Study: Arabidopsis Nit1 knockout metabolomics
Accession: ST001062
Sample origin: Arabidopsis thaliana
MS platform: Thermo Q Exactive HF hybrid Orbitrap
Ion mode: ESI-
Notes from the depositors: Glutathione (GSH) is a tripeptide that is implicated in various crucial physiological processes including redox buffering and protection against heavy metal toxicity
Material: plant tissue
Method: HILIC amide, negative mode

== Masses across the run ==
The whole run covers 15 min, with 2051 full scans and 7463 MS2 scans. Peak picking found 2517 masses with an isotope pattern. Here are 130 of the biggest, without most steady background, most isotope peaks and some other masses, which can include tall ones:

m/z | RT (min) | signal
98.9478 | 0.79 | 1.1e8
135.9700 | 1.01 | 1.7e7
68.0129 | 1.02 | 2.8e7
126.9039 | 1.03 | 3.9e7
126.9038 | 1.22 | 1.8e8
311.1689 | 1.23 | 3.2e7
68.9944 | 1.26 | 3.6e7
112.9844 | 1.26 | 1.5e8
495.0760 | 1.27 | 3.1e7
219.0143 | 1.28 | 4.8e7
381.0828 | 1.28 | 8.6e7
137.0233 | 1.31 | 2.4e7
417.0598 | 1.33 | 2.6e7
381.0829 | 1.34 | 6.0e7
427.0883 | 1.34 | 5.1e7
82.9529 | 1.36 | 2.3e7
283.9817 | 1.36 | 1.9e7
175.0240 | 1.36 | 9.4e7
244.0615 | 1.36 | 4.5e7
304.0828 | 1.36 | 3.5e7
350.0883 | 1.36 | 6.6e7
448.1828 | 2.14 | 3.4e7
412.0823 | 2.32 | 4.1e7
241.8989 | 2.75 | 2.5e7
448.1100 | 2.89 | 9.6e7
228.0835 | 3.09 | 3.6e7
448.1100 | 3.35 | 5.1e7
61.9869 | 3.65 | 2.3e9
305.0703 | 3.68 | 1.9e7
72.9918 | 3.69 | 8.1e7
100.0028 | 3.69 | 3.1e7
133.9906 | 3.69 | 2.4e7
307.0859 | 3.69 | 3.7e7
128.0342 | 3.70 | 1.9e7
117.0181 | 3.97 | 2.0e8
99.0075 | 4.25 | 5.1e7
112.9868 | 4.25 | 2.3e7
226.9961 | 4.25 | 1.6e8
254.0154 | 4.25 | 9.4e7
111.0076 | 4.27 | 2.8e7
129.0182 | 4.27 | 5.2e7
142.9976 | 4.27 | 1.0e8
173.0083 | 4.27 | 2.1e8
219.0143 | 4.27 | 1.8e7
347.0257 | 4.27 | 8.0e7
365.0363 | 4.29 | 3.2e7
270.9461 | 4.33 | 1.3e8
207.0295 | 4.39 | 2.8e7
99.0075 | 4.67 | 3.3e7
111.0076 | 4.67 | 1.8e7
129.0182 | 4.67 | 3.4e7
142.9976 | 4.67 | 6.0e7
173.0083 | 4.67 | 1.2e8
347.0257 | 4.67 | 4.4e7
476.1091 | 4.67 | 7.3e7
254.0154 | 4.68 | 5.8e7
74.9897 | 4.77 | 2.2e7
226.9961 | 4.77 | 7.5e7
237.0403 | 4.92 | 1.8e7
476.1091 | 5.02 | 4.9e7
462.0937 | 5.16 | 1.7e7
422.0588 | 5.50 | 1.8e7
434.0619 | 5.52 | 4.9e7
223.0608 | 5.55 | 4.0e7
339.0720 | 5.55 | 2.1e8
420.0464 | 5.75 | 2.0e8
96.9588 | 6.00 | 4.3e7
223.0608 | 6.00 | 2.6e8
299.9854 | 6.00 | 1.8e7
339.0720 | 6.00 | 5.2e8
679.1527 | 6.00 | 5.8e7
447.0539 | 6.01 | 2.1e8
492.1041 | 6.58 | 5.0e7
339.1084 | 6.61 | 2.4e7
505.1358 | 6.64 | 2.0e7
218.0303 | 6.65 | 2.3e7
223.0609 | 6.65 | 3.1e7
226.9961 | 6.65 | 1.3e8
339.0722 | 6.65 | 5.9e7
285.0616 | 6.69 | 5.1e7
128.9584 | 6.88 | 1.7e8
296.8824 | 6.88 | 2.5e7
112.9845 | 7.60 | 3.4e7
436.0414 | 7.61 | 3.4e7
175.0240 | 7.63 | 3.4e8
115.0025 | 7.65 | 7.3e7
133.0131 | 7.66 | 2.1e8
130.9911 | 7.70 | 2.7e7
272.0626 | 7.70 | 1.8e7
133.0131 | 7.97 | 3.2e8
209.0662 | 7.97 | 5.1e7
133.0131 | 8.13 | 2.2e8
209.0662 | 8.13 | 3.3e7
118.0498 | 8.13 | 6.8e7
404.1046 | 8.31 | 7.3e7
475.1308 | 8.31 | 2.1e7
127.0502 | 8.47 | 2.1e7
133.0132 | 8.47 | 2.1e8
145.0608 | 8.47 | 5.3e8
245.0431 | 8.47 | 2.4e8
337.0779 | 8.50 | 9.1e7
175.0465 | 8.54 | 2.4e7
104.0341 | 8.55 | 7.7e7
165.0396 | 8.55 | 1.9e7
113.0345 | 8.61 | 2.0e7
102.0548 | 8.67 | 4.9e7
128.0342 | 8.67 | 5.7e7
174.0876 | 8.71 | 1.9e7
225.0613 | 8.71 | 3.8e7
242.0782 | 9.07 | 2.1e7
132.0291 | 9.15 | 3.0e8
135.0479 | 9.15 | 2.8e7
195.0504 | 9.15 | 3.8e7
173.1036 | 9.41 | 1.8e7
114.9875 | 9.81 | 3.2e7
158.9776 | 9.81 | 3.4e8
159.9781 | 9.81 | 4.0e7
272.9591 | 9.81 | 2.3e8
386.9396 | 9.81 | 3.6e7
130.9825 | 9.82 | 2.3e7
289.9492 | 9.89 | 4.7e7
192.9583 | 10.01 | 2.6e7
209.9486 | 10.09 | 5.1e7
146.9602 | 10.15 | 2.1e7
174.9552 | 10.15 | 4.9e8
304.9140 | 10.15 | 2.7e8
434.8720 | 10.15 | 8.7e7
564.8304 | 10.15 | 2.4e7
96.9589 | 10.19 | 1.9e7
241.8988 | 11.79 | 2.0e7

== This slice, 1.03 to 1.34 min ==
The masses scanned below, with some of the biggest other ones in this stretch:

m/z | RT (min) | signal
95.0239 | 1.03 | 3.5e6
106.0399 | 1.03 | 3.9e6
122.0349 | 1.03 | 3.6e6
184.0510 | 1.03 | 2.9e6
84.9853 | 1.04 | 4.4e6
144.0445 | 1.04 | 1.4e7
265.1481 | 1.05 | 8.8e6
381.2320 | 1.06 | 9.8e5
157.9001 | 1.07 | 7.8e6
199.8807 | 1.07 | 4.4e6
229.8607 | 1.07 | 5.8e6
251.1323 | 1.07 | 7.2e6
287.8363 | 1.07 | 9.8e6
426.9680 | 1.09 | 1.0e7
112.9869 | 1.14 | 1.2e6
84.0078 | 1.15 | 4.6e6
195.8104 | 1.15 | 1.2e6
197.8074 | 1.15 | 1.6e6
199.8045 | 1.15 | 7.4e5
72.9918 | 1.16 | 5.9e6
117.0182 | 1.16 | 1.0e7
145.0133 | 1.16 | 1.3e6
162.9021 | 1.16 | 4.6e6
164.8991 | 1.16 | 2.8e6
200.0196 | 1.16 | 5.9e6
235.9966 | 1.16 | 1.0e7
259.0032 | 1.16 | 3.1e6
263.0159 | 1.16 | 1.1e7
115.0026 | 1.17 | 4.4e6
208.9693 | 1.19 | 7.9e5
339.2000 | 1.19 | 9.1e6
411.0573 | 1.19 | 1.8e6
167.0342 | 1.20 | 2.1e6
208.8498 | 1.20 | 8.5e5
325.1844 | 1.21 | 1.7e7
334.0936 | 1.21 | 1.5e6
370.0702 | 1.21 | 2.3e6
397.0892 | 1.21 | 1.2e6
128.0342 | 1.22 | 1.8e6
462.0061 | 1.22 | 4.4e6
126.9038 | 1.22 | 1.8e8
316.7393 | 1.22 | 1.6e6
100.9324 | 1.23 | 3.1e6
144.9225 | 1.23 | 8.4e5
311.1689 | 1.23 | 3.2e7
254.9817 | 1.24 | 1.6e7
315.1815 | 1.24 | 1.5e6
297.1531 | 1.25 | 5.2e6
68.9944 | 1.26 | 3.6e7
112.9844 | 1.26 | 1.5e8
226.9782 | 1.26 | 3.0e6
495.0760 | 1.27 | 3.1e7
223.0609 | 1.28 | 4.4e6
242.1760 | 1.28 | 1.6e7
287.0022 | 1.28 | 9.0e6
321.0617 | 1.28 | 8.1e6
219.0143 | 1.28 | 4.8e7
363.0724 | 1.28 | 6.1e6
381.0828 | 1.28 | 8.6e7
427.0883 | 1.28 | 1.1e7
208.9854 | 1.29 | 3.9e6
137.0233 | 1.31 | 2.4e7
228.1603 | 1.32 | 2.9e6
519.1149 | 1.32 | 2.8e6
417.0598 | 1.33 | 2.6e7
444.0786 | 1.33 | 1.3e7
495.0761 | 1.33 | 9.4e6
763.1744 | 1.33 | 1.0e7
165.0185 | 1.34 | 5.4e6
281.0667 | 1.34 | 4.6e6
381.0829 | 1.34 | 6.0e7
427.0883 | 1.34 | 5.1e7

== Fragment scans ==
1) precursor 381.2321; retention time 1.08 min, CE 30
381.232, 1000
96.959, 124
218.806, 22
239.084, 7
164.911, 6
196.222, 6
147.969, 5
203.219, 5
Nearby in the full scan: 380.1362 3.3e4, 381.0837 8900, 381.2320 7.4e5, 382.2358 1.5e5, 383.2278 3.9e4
Tentative formulas, best first: C18H37O6S-, score 0.29. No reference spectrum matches.

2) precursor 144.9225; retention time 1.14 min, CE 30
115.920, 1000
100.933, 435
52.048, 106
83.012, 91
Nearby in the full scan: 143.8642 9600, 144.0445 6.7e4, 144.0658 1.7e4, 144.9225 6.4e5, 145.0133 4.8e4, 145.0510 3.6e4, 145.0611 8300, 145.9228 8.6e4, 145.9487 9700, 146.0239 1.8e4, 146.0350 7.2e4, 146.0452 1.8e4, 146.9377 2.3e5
Likely inorganic or metal-containing ion. This scan alone may not settle the call.

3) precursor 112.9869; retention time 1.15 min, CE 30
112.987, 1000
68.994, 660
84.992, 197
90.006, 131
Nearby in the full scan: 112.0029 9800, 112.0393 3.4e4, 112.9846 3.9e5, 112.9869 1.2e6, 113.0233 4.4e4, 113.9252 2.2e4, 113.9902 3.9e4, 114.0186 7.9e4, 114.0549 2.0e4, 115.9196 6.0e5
C4HO4-; most likely C4H2O4 as [M-H]-. No structure assigned.

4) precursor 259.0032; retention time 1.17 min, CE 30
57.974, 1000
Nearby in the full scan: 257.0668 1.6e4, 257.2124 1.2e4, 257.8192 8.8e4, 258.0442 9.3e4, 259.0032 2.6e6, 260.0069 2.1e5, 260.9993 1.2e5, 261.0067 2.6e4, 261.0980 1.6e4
Likely inorganic or metal-containing ion. This scan alone may not settle the call.

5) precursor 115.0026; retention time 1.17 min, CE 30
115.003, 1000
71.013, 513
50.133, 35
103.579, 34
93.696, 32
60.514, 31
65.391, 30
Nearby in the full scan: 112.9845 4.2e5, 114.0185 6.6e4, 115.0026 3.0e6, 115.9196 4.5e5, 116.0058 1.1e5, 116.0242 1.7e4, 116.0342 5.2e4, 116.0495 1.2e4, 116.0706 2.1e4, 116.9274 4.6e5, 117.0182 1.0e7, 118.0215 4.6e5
Tentatively Fumaric acid, O=C(O)C=CC(=O)O (C4H4O4, [M-H]-). This scan alone may not settle the call.
Annotated peaks:
- 71.013: C3H3O2- (CO2 lost)
- 115.003: C4H3O4- precursor
Possible structures for C4H4O4 [M-H]- (probability):
- 0.62 Fumaric acid, O=C(O)C=CC(=O)O
- 0.38 other

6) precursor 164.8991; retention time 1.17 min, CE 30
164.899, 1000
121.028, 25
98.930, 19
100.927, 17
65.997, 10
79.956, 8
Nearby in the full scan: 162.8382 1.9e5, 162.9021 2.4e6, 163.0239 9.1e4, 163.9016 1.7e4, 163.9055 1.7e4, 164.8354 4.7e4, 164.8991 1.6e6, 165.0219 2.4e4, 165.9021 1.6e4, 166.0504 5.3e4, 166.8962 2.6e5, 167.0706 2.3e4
Likely inorganic or metal-containing ion.

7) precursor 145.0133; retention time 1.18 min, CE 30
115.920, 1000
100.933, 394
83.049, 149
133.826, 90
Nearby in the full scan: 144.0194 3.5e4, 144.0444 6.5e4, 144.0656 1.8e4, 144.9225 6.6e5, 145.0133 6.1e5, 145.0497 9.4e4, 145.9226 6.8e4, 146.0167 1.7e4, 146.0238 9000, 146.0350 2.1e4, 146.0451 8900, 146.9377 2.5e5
Likely inorganic or metal-containing ion. The spectrum may be mixed.

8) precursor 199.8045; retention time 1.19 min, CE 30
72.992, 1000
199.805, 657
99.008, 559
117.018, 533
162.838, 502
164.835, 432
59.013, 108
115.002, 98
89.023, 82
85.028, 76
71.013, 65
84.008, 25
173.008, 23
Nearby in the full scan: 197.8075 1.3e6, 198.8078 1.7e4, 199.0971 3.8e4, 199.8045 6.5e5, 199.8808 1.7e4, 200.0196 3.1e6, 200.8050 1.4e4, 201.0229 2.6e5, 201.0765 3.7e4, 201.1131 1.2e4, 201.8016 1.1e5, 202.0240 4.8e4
Likely inorganic or metal-containing ion. This scan alone may not settle the call. The spectrum may be mixed.

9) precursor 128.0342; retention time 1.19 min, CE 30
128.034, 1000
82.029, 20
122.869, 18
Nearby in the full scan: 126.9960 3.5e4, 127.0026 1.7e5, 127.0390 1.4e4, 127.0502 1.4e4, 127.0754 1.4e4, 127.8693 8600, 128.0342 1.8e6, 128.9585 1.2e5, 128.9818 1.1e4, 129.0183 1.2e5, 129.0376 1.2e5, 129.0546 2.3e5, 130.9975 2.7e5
Ion formula probably C5H6NO3-. This scan alone may not settle the call.
Annotated peaks:
- 82.029: C4H4NO- (CH2O2 lost)
- 128.034: C5H6NO3- precursor

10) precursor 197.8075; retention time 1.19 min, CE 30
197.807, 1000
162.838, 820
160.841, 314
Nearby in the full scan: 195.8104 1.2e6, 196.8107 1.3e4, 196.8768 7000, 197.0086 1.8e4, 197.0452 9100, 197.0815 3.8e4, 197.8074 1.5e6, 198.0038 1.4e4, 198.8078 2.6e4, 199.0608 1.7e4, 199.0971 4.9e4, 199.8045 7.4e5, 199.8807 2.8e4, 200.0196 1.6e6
Likely inorganic or metal-containing ion. This scan alone may not settle the call.

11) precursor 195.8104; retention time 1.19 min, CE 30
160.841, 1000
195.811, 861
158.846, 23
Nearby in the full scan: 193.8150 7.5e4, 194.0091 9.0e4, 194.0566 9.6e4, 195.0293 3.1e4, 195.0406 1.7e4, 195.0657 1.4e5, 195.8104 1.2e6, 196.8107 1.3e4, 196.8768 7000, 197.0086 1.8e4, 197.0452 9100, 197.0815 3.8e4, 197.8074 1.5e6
Likely inorganic or metal-containing ion.

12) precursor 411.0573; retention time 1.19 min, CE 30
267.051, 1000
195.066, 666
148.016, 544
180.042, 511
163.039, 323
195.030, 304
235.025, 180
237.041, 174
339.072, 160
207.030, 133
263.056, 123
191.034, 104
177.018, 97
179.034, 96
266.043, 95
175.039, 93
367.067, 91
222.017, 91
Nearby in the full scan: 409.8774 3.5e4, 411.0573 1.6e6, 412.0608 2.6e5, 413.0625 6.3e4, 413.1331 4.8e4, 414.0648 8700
Ion formula probably C17H15O12-.
Annotated peaks:
- 163.039: C9H7O3-
- 175.039: C10H7O3-
- 177.018: C9H5O4-
- 179.034: C9H7O4-
- 191.034: C10H7O4-
- 195.066: C10H11O4-

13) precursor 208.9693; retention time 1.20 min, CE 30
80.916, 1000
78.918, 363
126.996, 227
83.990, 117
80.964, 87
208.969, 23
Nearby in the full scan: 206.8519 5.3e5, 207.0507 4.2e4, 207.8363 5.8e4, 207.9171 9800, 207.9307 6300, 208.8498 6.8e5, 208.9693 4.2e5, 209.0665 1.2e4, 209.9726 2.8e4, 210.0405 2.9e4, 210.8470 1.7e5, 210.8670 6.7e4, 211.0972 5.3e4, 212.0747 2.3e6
Likely inorganic or metal-containing ion. The spectrum may be mixed.

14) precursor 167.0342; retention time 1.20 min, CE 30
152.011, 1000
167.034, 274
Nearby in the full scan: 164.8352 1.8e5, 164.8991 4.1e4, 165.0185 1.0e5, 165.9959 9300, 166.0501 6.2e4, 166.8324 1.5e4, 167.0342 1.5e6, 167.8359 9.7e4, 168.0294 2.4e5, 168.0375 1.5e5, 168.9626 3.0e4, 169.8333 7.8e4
Ion formula probably C8H7O4-. This scan alone may not settle the call.

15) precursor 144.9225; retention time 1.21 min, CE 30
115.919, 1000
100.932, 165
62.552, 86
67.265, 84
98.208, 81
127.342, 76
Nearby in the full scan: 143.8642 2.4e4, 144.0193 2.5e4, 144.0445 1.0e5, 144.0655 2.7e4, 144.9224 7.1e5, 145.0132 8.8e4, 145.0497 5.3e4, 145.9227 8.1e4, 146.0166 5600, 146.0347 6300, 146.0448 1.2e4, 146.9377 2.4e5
Likely inorganic or metal-containing ion.

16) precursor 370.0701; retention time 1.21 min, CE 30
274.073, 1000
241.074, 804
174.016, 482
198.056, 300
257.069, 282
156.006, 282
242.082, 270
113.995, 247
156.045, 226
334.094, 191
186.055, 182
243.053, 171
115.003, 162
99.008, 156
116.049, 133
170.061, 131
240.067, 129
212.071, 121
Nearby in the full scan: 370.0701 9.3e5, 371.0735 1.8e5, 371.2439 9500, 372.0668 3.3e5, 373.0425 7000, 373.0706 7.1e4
C16H17ClNO7-; most likely C16H17NO7 as [M+Cl]-. No structure assigned. This ion alone may not settle the call.
Annotated peaks:
- 99.008: C4H3O3-
- 113.995: CH5ClNO3-
- 115.003: C4H3O4-
- 116.049: C8H6N-
- 156.006: C3H7ClNO4-
- 156.045: C10H6NO-
- 170.061: C11H8NO-
- 174.016: C3H9ClNO5-
- 186.055: C11H8NO2-
- 198.056: C12H8NO2-
- 212.071: C13H10NO2-
- 242.082: C14H12NO3-

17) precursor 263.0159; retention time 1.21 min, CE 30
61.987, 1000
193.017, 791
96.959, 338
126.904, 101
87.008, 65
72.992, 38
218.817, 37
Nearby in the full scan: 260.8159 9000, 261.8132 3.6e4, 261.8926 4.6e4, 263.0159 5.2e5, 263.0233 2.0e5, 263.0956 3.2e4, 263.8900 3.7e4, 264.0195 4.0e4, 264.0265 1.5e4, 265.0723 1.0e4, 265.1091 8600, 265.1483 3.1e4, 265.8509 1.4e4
Likely inorganic or metal-containing ion. This scan alone may not settle the call.

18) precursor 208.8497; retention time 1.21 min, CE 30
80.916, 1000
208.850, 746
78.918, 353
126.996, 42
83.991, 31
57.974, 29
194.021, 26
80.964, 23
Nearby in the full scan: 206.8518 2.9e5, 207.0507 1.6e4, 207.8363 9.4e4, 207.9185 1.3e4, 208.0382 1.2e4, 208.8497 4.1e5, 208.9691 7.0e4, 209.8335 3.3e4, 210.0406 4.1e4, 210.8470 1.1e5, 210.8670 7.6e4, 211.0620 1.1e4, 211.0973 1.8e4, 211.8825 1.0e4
Likely inorganic or metal-containing ion.

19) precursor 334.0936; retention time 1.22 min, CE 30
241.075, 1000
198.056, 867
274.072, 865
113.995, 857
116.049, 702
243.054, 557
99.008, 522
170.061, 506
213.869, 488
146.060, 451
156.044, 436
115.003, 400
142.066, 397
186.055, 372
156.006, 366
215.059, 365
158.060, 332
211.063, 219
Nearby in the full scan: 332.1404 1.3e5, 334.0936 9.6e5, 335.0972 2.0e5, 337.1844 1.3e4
Comes out with scan 16, and together they fit one molecule, C16H17NO7, as [M+Cl]- there and [M-H]- here. So this ion is probably C16H16NO7-.
Annotated peaks:
- 99.008: C4H3O3-
- 115.003: C4H3O4-
- 116.049: C8H6N-
- 142.066: C10H8N-
- 146.060: C9H8NO-
- 156.044: C10H6NO-
- 158.060: C10H8NO-
- 170.061: C11H8NO-
- 186.055: C11H8NO2-

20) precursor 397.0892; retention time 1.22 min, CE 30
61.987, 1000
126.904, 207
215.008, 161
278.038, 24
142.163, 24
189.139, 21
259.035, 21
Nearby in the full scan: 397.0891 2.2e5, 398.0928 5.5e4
Elutes with scan 16, and the two masses fit one molecule, C16H17NO7, as [M+Cl]- there and [M+NO3]- here. Going by this scan only: Tentative formulas, best first: C16H17N2O10-, score 0.67. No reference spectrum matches.

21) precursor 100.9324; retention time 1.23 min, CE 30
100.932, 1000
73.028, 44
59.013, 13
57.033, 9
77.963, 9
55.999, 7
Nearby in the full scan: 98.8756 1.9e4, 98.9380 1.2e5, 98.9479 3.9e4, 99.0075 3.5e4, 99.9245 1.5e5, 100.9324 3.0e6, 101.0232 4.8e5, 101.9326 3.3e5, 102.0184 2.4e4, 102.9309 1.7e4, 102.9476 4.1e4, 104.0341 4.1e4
No formula scored well. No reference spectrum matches.

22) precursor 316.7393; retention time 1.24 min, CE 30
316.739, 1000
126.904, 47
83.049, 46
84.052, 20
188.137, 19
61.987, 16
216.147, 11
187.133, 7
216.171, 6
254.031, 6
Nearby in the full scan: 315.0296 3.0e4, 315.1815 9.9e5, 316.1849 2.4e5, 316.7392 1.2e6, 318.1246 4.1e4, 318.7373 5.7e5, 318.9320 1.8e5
Likely inorganic or metal-containing ion. This scan alone may not settle the call.

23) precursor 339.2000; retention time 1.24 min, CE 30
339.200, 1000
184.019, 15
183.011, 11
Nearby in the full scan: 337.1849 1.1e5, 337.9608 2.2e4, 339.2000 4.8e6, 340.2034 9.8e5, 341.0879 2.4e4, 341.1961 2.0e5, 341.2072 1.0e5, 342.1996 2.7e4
C19H31O3S-; most likely C19H32O3S as [M-H]-. No structure assigned.
Annotated peaks:
- 183.011: C8H7O3S-
- 339.200: C19H31O3S- precursor

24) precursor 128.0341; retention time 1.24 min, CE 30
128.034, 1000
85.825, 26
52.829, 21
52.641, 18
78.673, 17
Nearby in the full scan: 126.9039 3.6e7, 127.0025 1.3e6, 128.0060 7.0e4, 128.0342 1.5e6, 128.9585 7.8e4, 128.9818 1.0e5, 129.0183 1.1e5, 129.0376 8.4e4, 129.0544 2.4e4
Ion formula probably C5H6NO3-. This scan alone may not settle the call.

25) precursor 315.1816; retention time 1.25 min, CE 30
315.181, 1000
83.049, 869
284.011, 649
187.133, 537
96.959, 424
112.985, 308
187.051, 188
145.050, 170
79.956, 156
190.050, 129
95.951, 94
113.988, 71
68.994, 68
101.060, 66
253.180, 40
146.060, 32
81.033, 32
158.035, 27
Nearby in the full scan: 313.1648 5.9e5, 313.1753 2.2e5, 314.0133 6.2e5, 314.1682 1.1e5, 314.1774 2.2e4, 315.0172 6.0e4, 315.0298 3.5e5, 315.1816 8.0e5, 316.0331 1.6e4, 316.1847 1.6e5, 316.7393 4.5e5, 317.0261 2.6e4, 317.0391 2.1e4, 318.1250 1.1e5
C16H27O6-; most likely C16H28O6 as [M-H]-. No structure assigned.

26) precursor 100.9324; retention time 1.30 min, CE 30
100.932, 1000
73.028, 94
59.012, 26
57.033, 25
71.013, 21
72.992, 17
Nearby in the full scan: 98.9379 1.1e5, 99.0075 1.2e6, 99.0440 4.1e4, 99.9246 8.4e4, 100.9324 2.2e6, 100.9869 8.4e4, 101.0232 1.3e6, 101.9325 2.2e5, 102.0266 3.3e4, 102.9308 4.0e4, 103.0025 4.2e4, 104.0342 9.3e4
No formula scored well. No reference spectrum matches.

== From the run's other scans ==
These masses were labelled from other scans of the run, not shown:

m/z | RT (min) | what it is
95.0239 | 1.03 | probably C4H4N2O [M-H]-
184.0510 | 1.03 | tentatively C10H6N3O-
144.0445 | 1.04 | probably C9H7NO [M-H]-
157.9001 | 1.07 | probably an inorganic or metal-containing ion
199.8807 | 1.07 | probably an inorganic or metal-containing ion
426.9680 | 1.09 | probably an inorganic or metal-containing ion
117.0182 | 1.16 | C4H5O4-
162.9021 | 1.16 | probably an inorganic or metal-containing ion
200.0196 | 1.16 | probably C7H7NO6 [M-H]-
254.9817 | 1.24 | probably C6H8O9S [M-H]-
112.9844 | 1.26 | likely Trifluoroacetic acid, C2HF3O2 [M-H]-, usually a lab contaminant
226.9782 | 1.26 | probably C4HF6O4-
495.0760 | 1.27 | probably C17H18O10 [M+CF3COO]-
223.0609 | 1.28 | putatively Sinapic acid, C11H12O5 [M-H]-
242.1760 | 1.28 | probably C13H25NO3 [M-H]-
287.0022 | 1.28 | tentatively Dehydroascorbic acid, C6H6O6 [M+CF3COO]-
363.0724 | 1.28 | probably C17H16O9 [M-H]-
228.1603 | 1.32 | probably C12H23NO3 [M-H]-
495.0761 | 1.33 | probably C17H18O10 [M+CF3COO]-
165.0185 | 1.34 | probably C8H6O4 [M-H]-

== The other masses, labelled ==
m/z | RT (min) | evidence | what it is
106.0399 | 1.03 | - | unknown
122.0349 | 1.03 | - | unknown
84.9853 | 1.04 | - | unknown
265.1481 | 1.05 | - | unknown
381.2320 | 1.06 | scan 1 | unknown
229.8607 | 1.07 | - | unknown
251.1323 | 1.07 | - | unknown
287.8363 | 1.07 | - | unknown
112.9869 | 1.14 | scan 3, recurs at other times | probably C4H2O4 [M-H]- (perhaps background, or a peak's tail)
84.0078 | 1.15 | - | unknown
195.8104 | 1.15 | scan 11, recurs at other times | probably an inorganic or metal-containing ion (perhaps background, or a peak's tail)
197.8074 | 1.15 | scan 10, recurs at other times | probably an inorganic or metal-containing ion (perhaps background, or a peak's tail)
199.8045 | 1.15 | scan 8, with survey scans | probably an isotope peak of 197.8074
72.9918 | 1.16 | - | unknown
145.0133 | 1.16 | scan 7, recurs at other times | probably an inorganic or metal-containing ion (perhaps background, or a peak's tail)
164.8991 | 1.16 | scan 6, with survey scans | probably an isotope peak of 162.9021
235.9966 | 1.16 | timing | probably [M+Cl]- of the molecule that gives 200.0196 (C7H7NO6)
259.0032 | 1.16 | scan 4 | probably an inorganic or metal-containing ion
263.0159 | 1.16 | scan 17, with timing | probably [M+NO3]- of the molecule that gives 200.0196 (C7H7NO6)
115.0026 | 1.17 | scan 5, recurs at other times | tentatively Fumaric acid, C4H4O4 [M-H]- (perhaps background, or a peak's tail)
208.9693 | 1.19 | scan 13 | probably an inorganic or metal-containing ion
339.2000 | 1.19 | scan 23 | probably C19H32O3S [M-H]-
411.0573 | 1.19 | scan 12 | tentatively C17H15O12-
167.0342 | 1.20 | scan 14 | tentatively C8H7O4-
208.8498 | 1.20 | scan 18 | probably an inorganic or metal-containing ion
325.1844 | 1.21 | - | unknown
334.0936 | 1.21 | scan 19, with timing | probably [M-H]- of the molecule that gives 370.0702 (C16H17NO7)
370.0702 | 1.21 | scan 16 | probably C16H17NO7 [M+Cl]-
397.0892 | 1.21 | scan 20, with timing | probably [M+NO3]- of the molecule that gives 370.0702 (C16H17NO7)
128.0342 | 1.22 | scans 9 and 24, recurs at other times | tentatively C5H6NO3- (perhaps background, or a peak's tail)
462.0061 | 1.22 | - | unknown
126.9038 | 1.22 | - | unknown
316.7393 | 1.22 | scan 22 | probably an inorganic or metal-containing ion
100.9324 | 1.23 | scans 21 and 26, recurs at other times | unknown (perhaps background, or a peak's tail)
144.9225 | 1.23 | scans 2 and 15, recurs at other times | probably an inorganic or metal-containing ion (perhaps background, or a peak's tail)
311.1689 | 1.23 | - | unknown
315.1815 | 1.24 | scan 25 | probably C16H28O6 [M-H]-
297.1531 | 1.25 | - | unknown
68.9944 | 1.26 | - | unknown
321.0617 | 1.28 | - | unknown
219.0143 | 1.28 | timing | probably [M+HCOO]- of the molecule that gives 287.0022 (tentatively Dehydroascorbic acid)
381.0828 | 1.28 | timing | probably [M-H]- of the molecule that gives 495.0760 (C17H18O10)
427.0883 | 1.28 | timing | probably [M+HCOO]- of the molecule that gives 495.0760 (C17H18O10)
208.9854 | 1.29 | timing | probably [M+Cl]- of the molecule that gives 287.0022 (tentatively Dehydroascorbic acid)
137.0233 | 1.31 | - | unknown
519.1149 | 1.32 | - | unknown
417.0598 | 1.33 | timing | probably [M+Cl]- of the molecule that gives 495.0761 (C17H18O10)
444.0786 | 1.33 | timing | probably [M+NO3]- of the molecule that gives 495.0761 (C17H18O10)
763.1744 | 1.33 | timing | probably [2M-H]- of the molecule that gives 495.0761 (C17H18O10)
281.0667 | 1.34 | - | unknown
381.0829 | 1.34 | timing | probably [M-H]- of the molecule that gives 495.0761 (C17H18O10)
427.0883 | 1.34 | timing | probably [M+HCOO]- of the molecule that gives 495.0761 (C17H18O10)

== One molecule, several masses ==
- At 1.16 min, 3 masses probably come from one molecule, C7H7NO6: 200.0196 [M-H]-, 235.9966 [M+Cl]- and 263.0159 [M+NO3]-.
- At 1.21 min, 3 masses probably come from one molecule, C16H17NO7: 370.0702 [M+Cl]-, 334.0936 [M-H]- and 397.0892 [M+NO3]-.
- At 1.27 min, 3 masses probably come from one molecule, C17H18O10: 495.0760 [M+CF3COO]-, 381.0828 [M-H]- and 427.0883 [M+HCOO]-.
- At 1.28 min, 3 masses probably come from one molecule, tentatively Dehydroascorbic acid (C6H6O6): 287.0022 [M+CF3COO]-, 219.0143 [M+HCOO]- and 208.9854 [M+Cl]-.
- At 1.33 min, 6 masses probably come from one molecule, C17H18O10: 495.0761 [M+CF3COO]-, 381.0829 [M-H]-, 427.0883 [M+HCOO]-, 417.0598 [M+Cl]-, 444.0786 [M+NO3]- and 763.1744 [2M-H]-.